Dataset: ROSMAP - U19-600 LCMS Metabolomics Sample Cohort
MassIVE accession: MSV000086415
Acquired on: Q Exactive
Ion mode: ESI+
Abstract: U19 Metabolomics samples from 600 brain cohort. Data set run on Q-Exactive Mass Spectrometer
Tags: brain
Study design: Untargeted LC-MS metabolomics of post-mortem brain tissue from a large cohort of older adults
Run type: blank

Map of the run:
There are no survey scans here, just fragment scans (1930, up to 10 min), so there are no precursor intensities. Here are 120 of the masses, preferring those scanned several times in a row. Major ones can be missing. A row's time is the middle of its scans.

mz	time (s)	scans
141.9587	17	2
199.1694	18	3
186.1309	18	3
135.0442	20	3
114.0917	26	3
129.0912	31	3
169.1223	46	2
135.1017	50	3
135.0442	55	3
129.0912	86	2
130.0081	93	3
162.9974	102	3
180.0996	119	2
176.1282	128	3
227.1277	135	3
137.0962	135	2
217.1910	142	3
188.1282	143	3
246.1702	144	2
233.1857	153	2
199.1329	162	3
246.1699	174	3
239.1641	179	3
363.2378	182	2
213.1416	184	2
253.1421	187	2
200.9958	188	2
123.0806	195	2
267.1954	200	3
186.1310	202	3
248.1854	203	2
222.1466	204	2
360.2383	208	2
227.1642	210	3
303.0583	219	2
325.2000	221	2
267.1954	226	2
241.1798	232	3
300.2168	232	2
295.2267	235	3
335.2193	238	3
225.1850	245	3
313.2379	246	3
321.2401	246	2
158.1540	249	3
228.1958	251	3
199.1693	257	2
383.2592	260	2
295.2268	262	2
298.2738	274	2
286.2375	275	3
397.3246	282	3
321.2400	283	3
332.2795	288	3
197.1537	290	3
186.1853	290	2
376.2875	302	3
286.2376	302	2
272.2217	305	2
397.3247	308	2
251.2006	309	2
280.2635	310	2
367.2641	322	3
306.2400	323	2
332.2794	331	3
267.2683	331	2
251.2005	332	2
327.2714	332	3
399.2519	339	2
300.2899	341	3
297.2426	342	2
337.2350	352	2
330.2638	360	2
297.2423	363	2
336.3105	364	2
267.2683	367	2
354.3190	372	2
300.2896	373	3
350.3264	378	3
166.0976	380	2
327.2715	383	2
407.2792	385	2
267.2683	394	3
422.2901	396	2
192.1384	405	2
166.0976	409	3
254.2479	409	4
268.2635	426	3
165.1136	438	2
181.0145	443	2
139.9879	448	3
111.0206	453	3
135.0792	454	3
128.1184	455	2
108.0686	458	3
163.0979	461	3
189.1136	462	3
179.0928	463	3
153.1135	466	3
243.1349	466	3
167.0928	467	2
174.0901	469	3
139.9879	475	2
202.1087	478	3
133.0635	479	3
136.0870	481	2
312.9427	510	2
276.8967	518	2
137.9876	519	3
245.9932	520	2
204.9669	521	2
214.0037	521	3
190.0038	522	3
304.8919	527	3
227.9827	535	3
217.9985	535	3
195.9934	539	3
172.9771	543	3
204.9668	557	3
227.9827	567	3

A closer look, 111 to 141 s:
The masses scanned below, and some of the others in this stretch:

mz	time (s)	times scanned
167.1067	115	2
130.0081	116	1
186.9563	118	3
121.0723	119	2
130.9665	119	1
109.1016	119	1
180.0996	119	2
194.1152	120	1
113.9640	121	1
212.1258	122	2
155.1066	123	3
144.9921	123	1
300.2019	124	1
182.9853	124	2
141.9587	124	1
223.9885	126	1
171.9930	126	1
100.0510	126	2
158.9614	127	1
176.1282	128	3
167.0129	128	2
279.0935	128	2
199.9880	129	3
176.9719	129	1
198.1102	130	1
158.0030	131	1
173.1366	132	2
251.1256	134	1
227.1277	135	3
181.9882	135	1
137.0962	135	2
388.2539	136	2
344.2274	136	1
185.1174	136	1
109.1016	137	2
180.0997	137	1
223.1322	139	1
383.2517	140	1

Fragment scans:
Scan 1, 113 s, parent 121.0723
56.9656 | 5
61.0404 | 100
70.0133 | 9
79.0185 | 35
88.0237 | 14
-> Ion formula probably C2H9N4O2+.

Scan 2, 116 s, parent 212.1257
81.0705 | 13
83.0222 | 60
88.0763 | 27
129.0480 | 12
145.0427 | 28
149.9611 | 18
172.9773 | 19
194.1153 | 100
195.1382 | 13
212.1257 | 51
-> Ion formula C9H19NNaO3+; adduct and structure open. Another ion of the same compound would help confirm this.
Peak formulas, by exact mass:
  81.0705: C6H9+
  88.0763: C4H10NO+
  194.1153: C9H17NNaO2+
  212.1257: C9H19NNaO3+ (precursor)

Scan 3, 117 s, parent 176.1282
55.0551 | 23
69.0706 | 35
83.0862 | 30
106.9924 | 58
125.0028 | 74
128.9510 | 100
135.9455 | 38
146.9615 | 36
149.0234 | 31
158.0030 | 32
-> Ion formula probably C8H18NO3+. Much of the strong signal is not assigned to this ion.

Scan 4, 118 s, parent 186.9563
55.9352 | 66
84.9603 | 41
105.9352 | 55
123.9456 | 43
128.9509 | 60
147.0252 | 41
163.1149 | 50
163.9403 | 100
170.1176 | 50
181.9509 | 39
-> Likely inorganic or metal-containing ion.

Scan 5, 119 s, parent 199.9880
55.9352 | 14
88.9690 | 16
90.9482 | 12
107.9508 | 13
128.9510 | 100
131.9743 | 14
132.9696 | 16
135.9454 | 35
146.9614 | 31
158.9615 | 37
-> Likely inorganic or metal-containing ion.

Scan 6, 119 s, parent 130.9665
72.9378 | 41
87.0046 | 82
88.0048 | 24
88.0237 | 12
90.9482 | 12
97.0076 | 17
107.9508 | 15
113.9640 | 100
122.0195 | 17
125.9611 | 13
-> Reads as iron adduct ion (FeC2H5NO2+). This scan alone may not settle the call.

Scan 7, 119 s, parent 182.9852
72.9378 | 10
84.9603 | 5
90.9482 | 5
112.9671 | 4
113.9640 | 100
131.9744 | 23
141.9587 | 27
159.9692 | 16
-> Likely inorganic or metal-containing ion.

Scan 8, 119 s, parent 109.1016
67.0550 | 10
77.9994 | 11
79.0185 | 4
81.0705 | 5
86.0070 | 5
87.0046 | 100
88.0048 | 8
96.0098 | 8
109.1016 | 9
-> Ion formula C8H13+; adduct and structure open. Possibly formed in the source. Much of the strong signal is not assigned to this ion.

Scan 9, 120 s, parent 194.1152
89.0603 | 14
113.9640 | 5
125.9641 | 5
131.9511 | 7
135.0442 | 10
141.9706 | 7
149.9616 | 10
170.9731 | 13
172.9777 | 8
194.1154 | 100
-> Likely inorganic or metal-containing ion. This scan alone may not settle the call.

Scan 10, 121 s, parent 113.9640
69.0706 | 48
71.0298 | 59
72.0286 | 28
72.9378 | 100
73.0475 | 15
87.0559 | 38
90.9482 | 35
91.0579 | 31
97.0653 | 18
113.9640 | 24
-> Reads as iron adduct ion (FeC2H4NO+).

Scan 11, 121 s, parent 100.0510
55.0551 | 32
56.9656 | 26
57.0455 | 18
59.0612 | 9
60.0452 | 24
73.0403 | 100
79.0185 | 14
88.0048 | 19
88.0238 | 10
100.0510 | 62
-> C3H6N3O+; most likely C3H5N3O as [M+H]+. No structure assigned.
Candidates for C3H5N3O [M+H]+, with the chance of each:
  0.15 cyanomethylurea, N#CCNC(N)=O
  0.07 5-amino-1H-imidazol-4-ol, Nc1[nH]cnc1O
  0.06 N=C1OC(=N)C1N (in silico)
  0.05 4-amino-1,3-dihydroimidazol-2-one, Nc1c[nH]c(=O)[nH]1
  0.05 2,5-dihydro-1H-1,3,5-triazin-6-one, O=C1NC=NCN1
  0.62 other
Peak formulas, by exact mass:
  57.0455: C2H5N2+
  60.0452: C2H6NO+
  73.0403: C2H5N2O+
  100.0510: C3H6N3O+ (precursor)

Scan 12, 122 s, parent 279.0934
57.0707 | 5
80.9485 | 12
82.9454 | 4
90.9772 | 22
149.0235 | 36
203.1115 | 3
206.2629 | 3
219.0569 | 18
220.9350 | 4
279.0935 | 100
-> Ion formula probably C18H16OP+.

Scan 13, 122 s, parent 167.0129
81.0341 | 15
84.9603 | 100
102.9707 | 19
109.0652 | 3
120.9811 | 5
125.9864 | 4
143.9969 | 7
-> Likely inorganic or metal-containing ion.

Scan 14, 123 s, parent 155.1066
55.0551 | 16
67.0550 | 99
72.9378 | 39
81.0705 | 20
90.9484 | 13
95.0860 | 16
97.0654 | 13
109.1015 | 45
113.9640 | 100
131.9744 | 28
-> C9H15O2+; most likely C9H14O2 as [M+H]+. No structure assigned.
Peak formulas, by exact mass:
  55.0551: C4H7+
  67.0550: C5H7+
  81.0705: C6H9+
  95.0860: C7H11+
  97.0654: C6H9O+
  109.1015: C8H13+

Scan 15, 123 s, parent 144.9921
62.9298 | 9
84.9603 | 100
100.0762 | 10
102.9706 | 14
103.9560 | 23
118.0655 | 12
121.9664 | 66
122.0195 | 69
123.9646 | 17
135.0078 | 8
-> Likely inorganic or metal-containing ion.

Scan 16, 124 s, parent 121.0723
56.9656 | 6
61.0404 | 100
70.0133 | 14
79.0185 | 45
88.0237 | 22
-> Ion formula probably C2H9N4O2+.

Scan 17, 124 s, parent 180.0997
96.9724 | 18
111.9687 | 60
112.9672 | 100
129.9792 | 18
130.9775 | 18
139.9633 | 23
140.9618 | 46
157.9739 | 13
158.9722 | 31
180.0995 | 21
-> Ion formula C8H15NNaO2+; adduct and structure open. Another ion of the same compound would help confirm this. Much of the strong signal is not assigned to this ion.

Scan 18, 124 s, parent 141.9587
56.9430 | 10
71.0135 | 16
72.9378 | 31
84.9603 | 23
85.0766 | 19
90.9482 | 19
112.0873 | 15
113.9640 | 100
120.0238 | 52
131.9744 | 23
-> Reads as iron adduct ion (FeC3H4NO2+).

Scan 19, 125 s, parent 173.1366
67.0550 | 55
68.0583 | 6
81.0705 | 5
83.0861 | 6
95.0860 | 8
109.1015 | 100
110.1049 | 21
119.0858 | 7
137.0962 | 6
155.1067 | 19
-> C9H18NO2+; most likely C9H14O2 as [M+NH4]+. No structure assigned. The selected precursor is its M+1 isotope peak.

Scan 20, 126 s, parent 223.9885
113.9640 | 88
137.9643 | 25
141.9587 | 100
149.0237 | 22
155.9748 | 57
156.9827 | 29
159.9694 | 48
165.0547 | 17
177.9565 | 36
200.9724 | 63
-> Likely inorganic or metal-containing ion.

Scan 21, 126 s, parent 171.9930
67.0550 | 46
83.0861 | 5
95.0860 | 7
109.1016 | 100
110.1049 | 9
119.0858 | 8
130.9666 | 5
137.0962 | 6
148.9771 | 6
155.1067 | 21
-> Reads as iron adduct ion (FeC4H8N2O2+). This scan alone may not settle the call.

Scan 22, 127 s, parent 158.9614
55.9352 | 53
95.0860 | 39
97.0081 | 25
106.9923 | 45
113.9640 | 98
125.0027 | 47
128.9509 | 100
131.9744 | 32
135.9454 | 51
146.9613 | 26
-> Likely salt cluster ion.

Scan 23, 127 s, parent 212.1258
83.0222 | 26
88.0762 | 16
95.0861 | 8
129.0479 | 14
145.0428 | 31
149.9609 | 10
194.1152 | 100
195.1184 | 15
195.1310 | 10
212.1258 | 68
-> Ion formula probably C9H19NNaO3+. Another ion of the same compound would help confirm this.
Peak formulas, by exact mass:
  88.0762: C4H10NO+
  95.0861: C7H11+
  194.1152: C9H17NNaO2+
  212.1258: C9H19NNaO3+ (precursor)

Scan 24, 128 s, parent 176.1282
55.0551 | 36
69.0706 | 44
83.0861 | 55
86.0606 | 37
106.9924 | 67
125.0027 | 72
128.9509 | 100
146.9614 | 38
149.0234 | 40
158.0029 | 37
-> Ion formula probably C8H18NO3+. Much of the strong signal is not assigned to this ion.

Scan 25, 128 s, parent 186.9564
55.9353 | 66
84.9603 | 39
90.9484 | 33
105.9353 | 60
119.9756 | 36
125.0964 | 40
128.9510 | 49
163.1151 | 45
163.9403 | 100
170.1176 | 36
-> Likely inorganic or metal-containing ion. This scan alone may not settle the call.

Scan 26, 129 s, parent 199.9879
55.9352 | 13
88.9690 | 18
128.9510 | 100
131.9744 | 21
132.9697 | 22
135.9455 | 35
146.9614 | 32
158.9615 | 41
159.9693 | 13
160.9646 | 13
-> Likely inorganic or metal-containing ion.

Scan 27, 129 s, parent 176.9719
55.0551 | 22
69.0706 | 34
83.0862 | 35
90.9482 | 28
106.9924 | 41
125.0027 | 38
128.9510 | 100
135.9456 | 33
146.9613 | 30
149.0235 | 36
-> Likely inorganic or metal-containing ion.

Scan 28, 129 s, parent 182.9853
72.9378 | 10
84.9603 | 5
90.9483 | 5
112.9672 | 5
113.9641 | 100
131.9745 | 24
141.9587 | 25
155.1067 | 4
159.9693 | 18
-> Likely inorganic or metal-containing ion.

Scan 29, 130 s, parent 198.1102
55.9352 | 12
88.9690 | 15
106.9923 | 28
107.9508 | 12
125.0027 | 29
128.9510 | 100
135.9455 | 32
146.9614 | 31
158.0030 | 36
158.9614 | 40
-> Ion formula probably C8H17NNaO3+. Another ion of the same compound would help confirm this. Much of the strong signal is not assigned to this ion.

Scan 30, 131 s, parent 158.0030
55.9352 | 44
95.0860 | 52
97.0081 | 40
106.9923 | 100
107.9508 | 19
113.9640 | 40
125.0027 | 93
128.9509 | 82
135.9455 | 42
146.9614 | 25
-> Reads as iron adduct ion (FeC5H10O2+). This scan alone may not settle the call.

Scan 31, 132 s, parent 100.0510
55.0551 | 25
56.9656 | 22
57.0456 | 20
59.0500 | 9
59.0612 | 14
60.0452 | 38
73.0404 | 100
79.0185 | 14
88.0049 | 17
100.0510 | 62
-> C3H6N3O+; most likely C3H5N3O as [M+H]+. No structure assigned.
Candidates for C3H5N3O [M+H]+, with the chance of each:
  0.15 cyanomethylurea, N#CCNC(N)=O
  0.07 5-amino-1H-imidazol-4-ol, Nc1[nH]cnc1O
  0.06 N=C1OC(=N)C1N (in silico)
  0.05 4-amino-1,3-dihydroimidazol-2-one, Nc1c[nH]c(=O)[nH]1
  0.05 2,5-dihydro-1H-1,3,5-triazin-6-one, O=C1NC=NCN1
  0.62 other
Peak formulas, by exact mass:
  57.0456: C2H5N2+
  60.0452: C2H6NO+
  73.0404: C2H5N2O+
  100.0510: C3H6N3O+ (precursor)

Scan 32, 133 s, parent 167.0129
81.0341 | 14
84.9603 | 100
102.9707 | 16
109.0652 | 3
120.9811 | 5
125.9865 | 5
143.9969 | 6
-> Likely inorganic or metal-containing ion.

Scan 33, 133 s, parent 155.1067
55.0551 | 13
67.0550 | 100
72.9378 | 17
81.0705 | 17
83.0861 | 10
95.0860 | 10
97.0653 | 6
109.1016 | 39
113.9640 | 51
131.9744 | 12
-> C9H15O2+; most likely C9H14O2 as [M+H]+. No structure assigned.
Peak formulas, by exact mass:
  55.0551: C4H7+
  67.0550: C5H7+
  81.0705: C6H9+
  83.0861: C6H11+
  95.0860: C7H11+
  97.0653: C6H9O+
  109.1016: C8H13+

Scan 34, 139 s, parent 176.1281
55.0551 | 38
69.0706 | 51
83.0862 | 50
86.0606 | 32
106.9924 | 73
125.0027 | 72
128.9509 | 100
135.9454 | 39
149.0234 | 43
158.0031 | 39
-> Ion formula probably C8H18NO3+. Much of the strong signal is not assigned to this ion.

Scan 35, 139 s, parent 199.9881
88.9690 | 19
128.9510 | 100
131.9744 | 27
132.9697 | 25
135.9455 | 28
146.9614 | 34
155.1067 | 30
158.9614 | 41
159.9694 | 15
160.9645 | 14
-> Likely inorganic or metal-containing ion.

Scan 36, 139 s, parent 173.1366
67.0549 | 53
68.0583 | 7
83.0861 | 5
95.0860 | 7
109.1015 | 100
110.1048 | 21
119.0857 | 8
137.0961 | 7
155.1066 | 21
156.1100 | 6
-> Ion formula C9H18NO2+; adduct and structure open. The selected precursor is its M+1 isotope peak.

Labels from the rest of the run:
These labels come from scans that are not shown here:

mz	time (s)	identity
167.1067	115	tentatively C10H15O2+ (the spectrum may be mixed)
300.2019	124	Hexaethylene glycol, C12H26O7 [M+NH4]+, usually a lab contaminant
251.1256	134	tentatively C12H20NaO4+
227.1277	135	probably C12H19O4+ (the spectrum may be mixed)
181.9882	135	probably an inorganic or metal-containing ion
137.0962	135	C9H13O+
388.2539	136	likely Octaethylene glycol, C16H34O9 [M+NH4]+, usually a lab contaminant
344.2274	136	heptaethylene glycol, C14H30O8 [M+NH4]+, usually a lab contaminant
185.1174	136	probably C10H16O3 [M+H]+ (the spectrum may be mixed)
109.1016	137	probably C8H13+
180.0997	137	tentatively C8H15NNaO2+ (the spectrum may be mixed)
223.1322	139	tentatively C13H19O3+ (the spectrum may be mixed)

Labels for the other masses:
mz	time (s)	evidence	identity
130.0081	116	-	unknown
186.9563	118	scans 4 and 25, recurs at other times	probably an inorganic or metal-containing ion (perhaps background, or a peak's tail)
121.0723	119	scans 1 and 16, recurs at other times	tentatively C2H9N4O2+ (perhaps background, or a peak's tail)
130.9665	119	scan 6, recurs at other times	probably an iron adduct ion (perhaps background, or a peak's tail)
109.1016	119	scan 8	probably C8H13+ (the spectrum may be mixed)
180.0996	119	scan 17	probably C8H15NNaO2+ (the spectrum may be mixed)
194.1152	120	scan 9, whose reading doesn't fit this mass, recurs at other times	unknown (perhaps background, or a peak's tail)
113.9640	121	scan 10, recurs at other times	probably an iron adduct ion (perhaps background, or a peak's tail)
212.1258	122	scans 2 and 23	probably C9H19NNaO3+
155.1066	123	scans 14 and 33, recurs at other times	probably C9H14O2 [M+H]+ (perhaps background, or a peak's tail)
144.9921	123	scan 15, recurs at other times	probably an inorganic or metal-containing ion (perhaps background, or a peak's tail)
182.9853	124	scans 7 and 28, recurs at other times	probably an inorganic or metal-containing ion (perhaps background, or a peak's tail)
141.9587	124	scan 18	probably an iron adduct ion
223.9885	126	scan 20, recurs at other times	probably an inorganic or metal-containing ion (perhaps background, or a peak's tail)
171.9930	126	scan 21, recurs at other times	probably an iron adduct ion (perhaps background, or a peak's tail)
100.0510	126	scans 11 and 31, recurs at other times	probably C3H5N3O [M+H]+ (perhaps background, or a peak's tail)
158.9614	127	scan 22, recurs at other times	probably a salt cluster ion (perhaps background, or a peak's tail)
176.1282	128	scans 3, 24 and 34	tentatively C8H18NO3+ (the spectrum may be mixed)
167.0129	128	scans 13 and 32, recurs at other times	probably an inorganic or metal-containing ion (perhaps background, or a peak's tail)
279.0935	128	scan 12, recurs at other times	tentatively C18H16OP+ (perhaps background, or a peak's tail)
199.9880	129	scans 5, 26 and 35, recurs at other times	probably an inorganic or metal-containing ion (perhaps background, or a peak's tail)
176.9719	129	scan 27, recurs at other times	probably an inorganic or metal-containing ion (perhaps background, or a peak's tail)
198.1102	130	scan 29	tentatively C8H17NNaO3+ (the spectrum may be mixed)
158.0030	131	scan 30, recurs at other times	probably an iron adduct ion (perhaps background, or a peak's tail)
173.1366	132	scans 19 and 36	perhaps an isotope peak of C9H18NO2+
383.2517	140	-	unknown